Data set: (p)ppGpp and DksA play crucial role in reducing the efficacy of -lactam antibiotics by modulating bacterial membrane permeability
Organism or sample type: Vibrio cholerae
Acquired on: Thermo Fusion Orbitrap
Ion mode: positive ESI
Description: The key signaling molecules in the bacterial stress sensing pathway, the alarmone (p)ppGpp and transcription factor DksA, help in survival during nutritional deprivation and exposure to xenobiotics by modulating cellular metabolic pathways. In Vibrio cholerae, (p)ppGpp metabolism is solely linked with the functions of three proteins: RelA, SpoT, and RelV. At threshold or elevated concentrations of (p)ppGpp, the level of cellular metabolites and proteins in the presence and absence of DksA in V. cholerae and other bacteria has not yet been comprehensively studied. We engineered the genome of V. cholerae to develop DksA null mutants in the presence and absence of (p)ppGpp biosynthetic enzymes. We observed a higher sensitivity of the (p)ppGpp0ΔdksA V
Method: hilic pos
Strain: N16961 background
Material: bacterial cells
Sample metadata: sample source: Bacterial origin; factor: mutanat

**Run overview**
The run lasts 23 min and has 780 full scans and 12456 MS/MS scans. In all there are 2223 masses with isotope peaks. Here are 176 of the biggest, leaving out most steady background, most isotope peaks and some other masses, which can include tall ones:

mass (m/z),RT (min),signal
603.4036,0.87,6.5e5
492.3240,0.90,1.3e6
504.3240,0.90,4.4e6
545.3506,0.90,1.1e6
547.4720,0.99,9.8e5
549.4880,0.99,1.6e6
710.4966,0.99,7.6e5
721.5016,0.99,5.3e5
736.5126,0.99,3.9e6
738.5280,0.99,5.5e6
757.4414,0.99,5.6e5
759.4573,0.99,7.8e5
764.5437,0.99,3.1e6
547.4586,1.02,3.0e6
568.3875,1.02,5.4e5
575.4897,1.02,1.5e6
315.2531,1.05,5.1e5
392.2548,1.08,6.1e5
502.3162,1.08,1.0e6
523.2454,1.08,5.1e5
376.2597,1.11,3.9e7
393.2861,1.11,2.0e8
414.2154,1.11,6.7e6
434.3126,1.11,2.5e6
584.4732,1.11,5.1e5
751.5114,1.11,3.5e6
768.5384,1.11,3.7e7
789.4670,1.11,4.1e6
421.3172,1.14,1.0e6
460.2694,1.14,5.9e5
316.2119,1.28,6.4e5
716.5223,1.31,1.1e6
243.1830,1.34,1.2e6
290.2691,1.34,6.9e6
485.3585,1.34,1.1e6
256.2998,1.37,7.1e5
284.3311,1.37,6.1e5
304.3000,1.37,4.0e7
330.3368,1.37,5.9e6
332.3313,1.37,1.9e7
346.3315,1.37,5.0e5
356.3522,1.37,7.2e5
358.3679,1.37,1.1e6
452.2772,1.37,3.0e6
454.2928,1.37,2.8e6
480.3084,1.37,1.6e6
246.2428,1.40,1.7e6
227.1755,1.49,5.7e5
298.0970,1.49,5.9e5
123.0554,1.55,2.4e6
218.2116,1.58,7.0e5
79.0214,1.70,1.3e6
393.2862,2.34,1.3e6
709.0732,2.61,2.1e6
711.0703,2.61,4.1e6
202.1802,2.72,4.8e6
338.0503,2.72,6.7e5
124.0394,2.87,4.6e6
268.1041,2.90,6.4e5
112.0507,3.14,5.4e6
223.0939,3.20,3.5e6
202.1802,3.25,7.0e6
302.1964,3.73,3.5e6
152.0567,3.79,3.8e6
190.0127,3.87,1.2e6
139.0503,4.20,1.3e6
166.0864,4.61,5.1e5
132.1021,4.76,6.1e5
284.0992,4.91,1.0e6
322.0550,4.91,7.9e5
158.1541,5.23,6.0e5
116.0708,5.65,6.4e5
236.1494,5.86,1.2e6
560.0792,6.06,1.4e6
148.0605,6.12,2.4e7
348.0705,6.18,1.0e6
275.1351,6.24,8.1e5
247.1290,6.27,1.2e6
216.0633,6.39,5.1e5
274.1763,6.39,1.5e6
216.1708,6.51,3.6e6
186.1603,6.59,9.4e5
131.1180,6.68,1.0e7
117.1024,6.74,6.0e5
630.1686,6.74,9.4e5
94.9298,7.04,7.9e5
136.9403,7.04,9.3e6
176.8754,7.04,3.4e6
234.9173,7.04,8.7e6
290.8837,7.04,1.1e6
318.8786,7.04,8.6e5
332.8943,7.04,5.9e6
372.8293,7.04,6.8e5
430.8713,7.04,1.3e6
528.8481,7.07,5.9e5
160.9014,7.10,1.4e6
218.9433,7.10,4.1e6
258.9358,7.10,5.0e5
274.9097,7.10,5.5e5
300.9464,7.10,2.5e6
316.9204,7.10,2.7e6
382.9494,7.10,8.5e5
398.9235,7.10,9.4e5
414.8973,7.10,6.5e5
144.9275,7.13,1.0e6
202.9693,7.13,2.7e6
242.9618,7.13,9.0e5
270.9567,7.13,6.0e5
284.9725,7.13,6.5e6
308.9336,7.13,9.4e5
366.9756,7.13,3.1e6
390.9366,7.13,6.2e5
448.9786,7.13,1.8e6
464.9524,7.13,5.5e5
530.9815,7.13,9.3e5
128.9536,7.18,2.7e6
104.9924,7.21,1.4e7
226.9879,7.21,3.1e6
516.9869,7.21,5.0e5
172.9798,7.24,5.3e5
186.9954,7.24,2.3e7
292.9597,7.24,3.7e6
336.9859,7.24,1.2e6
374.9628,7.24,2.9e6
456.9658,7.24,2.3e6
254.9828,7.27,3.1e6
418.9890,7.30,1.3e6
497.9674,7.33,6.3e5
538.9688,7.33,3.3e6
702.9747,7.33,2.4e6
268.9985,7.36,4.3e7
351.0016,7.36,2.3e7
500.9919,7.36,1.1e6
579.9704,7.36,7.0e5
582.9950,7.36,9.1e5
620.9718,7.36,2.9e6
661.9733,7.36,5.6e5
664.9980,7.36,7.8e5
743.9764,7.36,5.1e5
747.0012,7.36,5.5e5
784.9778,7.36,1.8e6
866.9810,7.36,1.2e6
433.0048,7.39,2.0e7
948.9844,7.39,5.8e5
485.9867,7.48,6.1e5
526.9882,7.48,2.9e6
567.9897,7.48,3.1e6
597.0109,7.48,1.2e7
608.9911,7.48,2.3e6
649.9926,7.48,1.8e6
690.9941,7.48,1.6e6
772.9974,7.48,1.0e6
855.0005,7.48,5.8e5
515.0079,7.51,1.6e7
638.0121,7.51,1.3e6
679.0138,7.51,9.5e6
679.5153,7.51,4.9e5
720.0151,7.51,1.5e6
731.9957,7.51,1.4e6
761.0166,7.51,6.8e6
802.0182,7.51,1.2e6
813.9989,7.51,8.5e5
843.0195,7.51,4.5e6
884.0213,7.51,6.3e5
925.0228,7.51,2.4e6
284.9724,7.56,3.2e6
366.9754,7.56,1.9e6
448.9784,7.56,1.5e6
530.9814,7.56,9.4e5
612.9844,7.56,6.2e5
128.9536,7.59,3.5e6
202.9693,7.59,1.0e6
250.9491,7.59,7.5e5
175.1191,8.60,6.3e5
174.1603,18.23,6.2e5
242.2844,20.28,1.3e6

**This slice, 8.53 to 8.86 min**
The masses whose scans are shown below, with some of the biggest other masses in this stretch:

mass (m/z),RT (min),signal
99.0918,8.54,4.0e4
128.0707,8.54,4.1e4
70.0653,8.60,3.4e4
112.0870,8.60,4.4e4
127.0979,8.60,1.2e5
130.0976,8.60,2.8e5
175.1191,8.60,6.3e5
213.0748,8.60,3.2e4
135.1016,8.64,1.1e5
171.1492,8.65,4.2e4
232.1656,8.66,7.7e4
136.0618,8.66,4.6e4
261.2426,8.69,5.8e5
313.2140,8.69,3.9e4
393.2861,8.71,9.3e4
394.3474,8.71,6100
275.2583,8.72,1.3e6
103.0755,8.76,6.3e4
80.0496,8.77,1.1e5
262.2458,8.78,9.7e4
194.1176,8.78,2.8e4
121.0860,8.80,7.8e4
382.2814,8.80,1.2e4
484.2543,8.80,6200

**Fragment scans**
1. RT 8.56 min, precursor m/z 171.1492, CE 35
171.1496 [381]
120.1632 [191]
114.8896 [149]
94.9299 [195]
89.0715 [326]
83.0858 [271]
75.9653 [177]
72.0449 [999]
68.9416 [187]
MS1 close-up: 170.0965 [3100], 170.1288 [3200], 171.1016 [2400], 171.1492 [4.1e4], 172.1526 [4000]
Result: Tentatively 3-Cyclohexyl-1,1-dimethylurea, CN(C)C(=O)NC1CCCCC1 (C9H18N2O, [M+H]+). This scan alone may not settle the call. (p = 0.56).
Peaks:
  72.0449 C3H6NO+ loss of C6H13N
  83.0858 C6H11+ loss of C3H8N2O
  89.0715 C3H9N2O+ loss of C6H10
  171.1496 precursor
Chance of each structure for C9H18N2O [M+H]+:
  3-Cyclohexyl-1,1-dimethylurea, CN(C)C(=O)NC1CCCCC1 56%
  N,N,4,4,6-pentamethyl-5,6-dihydro-1,3-oxazin-2-amine, CC1CC(C)(C)N=C(N(C)C)O1 4%
  other 40%

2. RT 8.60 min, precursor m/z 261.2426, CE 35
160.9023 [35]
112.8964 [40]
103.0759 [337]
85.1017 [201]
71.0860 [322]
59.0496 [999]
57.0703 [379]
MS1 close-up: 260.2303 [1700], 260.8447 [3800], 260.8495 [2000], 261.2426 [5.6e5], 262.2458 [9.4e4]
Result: Likely formula C15H32O3 ([M+H]+, ion C15H33O3+). (p = 0.97). Likely class: Organooxygen compounds.
Peaks:
  57.0703 C4H9+
  59.0496 C3H7O+
  71.0860 C5H11+
  85.1017 C6H13+
  103.0759 C5H11O2+
Chance of each structure for C15H32O3 [M+H]+:
  1-[2-(2-methoxyethoxy)ethoxy]decane, CCCCCCCCCCOCCOCCOC 45%
  other 55%

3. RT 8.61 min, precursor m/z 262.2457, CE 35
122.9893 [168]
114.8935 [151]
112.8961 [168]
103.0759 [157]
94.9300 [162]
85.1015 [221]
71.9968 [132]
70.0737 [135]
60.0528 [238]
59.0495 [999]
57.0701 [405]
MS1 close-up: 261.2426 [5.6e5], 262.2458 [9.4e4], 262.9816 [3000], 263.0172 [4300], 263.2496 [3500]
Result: Likely formula C15H32O3 ([M+H]+, ion C15H33O3+). (p = 0.89) Likely class: Organooxygen compounds. The selected precursor is its M+1 isotope peak.

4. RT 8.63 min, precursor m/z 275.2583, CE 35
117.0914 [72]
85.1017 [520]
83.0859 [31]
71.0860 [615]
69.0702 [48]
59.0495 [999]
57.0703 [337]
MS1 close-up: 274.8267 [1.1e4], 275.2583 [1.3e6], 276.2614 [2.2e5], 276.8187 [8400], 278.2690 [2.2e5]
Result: Likely formula C16H34O3 ([M+H]+, ion C16H35O3+). (p = 0.99).
Peaks:
  57.0703 C4H9+
  59.0495 C3H7O+
  69.0702 C5H9+
  71.0860 C5H11+
  85.1017 C6H13+
  117.0914 C6H13O2+
Chance of each structure for C16H34O3 [M+H]+:
  1-(1-decoxypropan-2-yloxy)propan-2-ol, CCCCCCCCCCOCC(C)OCC(C)O 11%
  CC(C)CCCC(C)CCOCC(C)OCC(C)O (in silico) 8%
  other 81%

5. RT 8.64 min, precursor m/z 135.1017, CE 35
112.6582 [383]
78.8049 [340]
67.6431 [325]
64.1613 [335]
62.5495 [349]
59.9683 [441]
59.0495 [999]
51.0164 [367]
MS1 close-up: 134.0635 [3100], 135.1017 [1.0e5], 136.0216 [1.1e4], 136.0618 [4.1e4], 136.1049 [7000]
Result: Likely formula C6H14O3 ([M+H]+, ion C6H15O3+). Much of the strong signal is not assigned to this ion.

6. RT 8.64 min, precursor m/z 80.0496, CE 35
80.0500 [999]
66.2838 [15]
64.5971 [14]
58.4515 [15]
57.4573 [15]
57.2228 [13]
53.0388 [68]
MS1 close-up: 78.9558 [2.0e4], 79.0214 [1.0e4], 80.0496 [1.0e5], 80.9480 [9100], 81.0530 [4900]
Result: Ion formula C5H6N+; adduct and structure open. This scan alone may not settle the call.

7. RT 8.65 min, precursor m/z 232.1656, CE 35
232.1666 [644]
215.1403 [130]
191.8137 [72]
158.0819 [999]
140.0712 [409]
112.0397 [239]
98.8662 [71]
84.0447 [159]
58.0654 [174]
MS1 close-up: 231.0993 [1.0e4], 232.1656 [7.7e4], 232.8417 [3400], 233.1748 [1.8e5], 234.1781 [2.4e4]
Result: Likely formula C10H21N3O3 ([M+H]+, ion C10H22N3O3+). (p = 0.98). Likely class: Carboxylic acids and derivatives.
Peaks:
  58.0654 C3H8N+
  84.0447 C4H6NO+
  112.0397 C5H6NO2+
  140.0712 C7H10NO2+
  158.0819 C7H12NO3+ loss of C3H10N2
  215.1403 C10H19N2O3+ loss of NH3
  232.1666 precursor
Chance of each structure for C10H21N3O3 [M+H]+:
  4-[3-(3-aminopropylamino)propylamino]-4-oxobutanoic acid, NCCCNCCCNC(=O)CCC(=O)O 48%
  other 52%

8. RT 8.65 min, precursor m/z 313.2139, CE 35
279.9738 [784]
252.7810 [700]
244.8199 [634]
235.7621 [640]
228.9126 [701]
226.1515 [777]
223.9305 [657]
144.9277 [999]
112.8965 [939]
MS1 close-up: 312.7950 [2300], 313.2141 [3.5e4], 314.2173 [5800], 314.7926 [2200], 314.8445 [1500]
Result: Ion formula C16H34KO3+; adduct and structure open. This ion alone may not settle the call. Much of the strong signal is not assigned to this ion.

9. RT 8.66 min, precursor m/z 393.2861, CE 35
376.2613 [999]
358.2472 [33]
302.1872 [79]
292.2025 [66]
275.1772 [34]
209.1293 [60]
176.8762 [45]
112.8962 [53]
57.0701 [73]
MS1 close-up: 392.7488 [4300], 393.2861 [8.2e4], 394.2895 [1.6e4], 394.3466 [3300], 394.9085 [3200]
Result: Tentatively CC(C)(C)C(=O)Nc1cc(NC(=O)C(C)(C)C)cc(NC(=O)C(C)(C)C)c1 or a related isomer (C21H33N3O3, [M+NH4]+). (p = 0.51). Likely class: Benzene and substituted derivatives.
Peaks:
  57.0701 C4H9+
  209.1293 C11H17N2O2+
  292.2025 C16H26N3O2+
  376.2613 C21H34N3O3+ loss of NH3
Chance of each structure for C21H33N3O3 [M+NH4]+:
  CC(C)(C)C(=O)Nc1cc(NC(=O)C(C)(C)C)cc(NC(=O)C(C)(C)C)c1 43%
  other 57%

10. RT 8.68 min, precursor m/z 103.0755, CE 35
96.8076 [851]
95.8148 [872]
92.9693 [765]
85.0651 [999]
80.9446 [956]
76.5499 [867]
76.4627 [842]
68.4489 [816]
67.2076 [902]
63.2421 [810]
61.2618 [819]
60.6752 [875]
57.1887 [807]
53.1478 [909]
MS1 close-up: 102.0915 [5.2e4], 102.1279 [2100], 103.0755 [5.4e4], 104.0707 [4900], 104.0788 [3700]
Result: Likely formula C5H10O2 ([M+H]+, ion C5H11O2+). Much of the strong signal is not assigned to this ion.

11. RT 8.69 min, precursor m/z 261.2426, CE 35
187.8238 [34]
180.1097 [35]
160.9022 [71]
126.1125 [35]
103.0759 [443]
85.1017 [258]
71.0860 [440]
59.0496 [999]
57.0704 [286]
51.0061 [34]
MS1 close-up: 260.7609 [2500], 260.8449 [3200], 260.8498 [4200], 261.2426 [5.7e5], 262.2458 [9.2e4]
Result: Likely formula C15H32O3 ([M+H]+, ion C15H33O3+). (p = 0.96). Likely class: Organooxygen compounds.
Peaks:
  57.0704 C4H9+
  59.0496 C3H7O+
  71.0860 C5H11+
  85.1017 C6H13+
  103.0759 C5H11O2+
Chance of each structure for C15H32O3 [M+H]+:
  1-[2-(2-methoxyethoxy)ethoxy]decane, CCCCCCCCCCOCCOCCOC 45%
  other 55%

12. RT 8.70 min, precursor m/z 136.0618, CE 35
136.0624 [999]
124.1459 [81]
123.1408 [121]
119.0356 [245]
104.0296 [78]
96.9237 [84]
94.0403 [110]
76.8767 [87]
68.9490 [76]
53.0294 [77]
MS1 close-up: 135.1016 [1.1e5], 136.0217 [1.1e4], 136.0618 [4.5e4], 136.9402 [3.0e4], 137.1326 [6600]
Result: Ion formula C5H6N5+; adduct and structure open.

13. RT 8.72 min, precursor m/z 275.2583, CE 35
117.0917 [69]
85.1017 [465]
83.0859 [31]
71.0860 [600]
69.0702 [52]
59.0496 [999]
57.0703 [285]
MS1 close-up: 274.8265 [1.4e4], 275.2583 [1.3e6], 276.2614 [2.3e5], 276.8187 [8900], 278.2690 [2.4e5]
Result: Likely formula C16H34O3 ([M+H]+, ion C16H35O3+). (p = 0.99).
Peaks:
  57.0703 C4H9+
  59.0496 C3H7O+
  69.0702 C5H9+
  71.0860 C5H11+
  85.1017 C6H13+
  117.0917 C6H13O2+
Chance of each structure for C16H34O3 [M+H]+:
  1-(1-decoxypropan-2-yloxy)propan-2-ol, CCCCCCCCCCOCC(C)OCC(C)O 11%
  CC(C)CCCC(C)CCOCC(C)OCC(C)O (in silico) 8%
  other 81%

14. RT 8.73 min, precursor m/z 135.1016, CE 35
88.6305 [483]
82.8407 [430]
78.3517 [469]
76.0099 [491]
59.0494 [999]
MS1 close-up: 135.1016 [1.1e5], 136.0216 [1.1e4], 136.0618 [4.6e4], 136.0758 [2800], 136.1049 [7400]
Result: Ion formula C6H15O3+; adduct and structure open. This scan alone may not settle the call. Much of the strong signal is not assigned to this ion.

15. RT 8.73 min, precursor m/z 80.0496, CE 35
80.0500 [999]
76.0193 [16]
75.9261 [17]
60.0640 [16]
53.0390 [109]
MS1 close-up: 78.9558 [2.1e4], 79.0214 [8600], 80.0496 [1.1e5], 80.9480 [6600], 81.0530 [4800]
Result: Ion formula C5H6N+; adduct and structure open. (p = 1.00).
Peaks:
  53.0390 C4H5+ loss of HCN
  80.0500 precursor

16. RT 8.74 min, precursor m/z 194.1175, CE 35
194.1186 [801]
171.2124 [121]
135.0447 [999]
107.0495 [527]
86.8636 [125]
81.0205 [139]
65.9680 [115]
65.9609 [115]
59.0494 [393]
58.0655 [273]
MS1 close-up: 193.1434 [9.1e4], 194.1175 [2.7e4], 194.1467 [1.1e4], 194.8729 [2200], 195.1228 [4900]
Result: Ion formula C11H16NO2+; adduct and structure open. (p = 1.00).
Peaks:
  58.0655 C3H8N+
  59.0494 C3H7O+
  81.0205 C4H3NO+•
  107.0495 C7H7O+ loss of C4H9NO
  135.0447 C8H7O2+ loss of C3H9N
  194.1186 precursor
Chance of each structure for C11H16NO2 [M]+:
  (4-carboxyphenyl)methyl-trimethylazanium, C[N+](C)(C)Cc1ccc(C(=O)O)cc1 33%
  other 67%

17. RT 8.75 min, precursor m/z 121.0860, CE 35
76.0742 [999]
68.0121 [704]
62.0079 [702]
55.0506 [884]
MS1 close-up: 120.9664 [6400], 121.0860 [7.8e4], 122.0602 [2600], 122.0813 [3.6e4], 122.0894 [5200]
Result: Ion formula probably C5H13O3+. Much of the strong signal is not assigned to this ion.

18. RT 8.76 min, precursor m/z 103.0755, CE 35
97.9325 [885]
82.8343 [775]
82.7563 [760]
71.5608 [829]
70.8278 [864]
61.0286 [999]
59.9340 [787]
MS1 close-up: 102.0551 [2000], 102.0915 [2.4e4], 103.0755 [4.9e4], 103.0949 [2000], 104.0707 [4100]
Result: Likely formula C5H10O2 ([M+H]+, ion C5H11O2+). Much of the strong signal is not assigned to this ion.

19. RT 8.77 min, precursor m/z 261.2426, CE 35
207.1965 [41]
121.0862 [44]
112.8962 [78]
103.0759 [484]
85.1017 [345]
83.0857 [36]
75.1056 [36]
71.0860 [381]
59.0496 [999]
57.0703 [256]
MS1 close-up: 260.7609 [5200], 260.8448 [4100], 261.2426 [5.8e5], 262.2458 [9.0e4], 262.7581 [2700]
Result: Likely formula C15H32O3 ([M+H]+, ion C15H33O3+). (p = 0.97). Likely class: Organooxygen compounds.
Peaks:
  57.0703 C4H9+
  59.0496 C3H7O+
  71.0860 C5H11+
  85.1017 C6H13+
  103.0759 C5H11O2+
  121.0862 C5H13O3+
Chance of each structure for C15H32O3 [M+H]+:
  1-[2-(2-methoxyethoxy)ethoxy]decane, CCCCCCCCCCOCCOCCOC 45%
  other 55%

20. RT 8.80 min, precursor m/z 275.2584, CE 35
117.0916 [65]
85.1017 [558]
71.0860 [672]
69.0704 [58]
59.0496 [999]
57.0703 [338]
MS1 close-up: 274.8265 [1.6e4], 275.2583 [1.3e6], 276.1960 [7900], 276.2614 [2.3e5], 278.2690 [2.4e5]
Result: Likely formula C16H34O3 ([M+H]+, ion C16H35O3+). (p = 0.99).
Peaks:
  57.0703 C4H9+
  59.0496 C3H7O+
  69.0704 C5H9+
  71.0860 C5H11+
  85.1017 C6H13+
  117.0916 C6H13O2+
Chance of each structure for C16H34O3 [M+H]+:
  1-(1-decoxypropan-2-yloxy)propan-2-ol, CCCCCCCCCCOCC(C)OCC(C)O 11%
  CC(C)CCCC(C)CCOCC(C)OCC(C)O (in silico) 8%
  other 81%

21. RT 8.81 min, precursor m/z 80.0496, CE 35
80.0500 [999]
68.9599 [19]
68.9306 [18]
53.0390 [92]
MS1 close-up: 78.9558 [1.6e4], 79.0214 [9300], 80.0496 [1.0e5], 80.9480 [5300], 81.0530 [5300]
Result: Ion formula C5H6N+; adduct and structure open. (p = 1.00).
Peaks:
  53.0390 C4H5+ loss of HCN
  80.0500 precursor

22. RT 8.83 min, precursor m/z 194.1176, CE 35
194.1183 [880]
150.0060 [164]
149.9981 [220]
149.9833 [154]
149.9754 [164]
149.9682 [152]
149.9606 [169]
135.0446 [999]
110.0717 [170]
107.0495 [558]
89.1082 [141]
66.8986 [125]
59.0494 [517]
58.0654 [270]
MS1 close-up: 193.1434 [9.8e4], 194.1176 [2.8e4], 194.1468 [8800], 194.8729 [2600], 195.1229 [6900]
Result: Ion formula C11H16NO2+; adduct and structure open. This scan alone may not settle the call. (p = 0.98).
Peaks:
  58.0654 C3H8N+
  59.0494 C3H7O+
  107.0495 C7H7O+ loss of C4H9NO
  135.0446 C8H7O2+ loss of C3H9N
  194.1183 precursor
Chance of each structure for C11H16NO2 [M]+:
  (4-carboxyphenyl)methyl-trimethylazanium, C[N+](C)(C)Cc1ccc(C(=O)O)cc1 41%
  other 59%

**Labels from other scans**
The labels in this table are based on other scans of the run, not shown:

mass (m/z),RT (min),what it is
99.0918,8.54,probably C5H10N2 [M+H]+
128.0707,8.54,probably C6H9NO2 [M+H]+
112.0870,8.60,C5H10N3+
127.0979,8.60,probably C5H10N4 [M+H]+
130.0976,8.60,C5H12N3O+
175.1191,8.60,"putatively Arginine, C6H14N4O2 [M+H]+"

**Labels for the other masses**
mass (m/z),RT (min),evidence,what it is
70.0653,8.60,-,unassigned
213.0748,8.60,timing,probably [M+K]+ of the molecule that gives 175.1191 (putatively Arginine)
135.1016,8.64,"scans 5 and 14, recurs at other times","probably C6H14O3 [M+H]+ (the spectrum may be mixed) (perhaps background, or a peak's tail)"
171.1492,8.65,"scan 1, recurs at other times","tentatively 3-Cyclohexyl-1,1-dimethylurea, C9H18N2O [M+H]+ (perhaps background, or a peak's tail)"
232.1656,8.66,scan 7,probably C10H21N3O3 [M+H]+
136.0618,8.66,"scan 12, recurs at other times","probably C5H6N5+ (perhaps background, or a peak's tail)"
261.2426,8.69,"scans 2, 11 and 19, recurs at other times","probably C15H32O3 [M+H]+ (perhaps background, or a peak's tail)"
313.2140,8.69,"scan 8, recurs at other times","probably C16H34KO3+ (the spectrum may be mixed) (perhaps background, or a peak's tail)"
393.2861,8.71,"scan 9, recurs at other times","tentatively CC(C)(C)C(=O)Nc1cc(NC(=O)C(C)(C)C)cc(NC(=O)C(C)(C)C)c1 or an isomer, C21H33N3O3 [M+NH4]+, usually a lab contaminant (perhaps background, or a peak's tail)"
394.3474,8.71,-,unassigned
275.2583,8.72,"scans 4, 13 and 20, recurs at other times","probably C16H34O3 [M+H]+ (perhaps background, or a peak's tail)"
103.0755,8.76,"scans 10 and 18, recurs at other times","probably C5H10O2 [M+H]+ (the spectrum may be mixed) (perhaps background, or a peak's tail)"
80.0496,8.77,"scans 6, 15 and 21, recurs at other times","probably C5H6N+ (perhaps background, or a peak's tail)"
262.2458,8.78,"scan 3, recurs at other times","perhaps an isotope peak of C15H33O3+ (perhaps background, or a peak's tail)"
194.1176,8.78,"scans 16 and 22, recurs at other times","C11H16NO2+ (perhaps background, or a peak's tail)"
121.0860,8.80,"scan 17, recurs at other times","tentatively C5H13O3+ (the spectrum may be mixed) (perhaps background, or a peak's tail)"
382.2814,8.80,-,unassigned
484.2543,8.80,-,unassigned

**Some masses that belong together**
- At 8.60 min, 2 masses probably come from one molecule, putatively Arginine (C6H14N4O2): 175.1191 [M+H]+ and 213.0748 [M+K]+.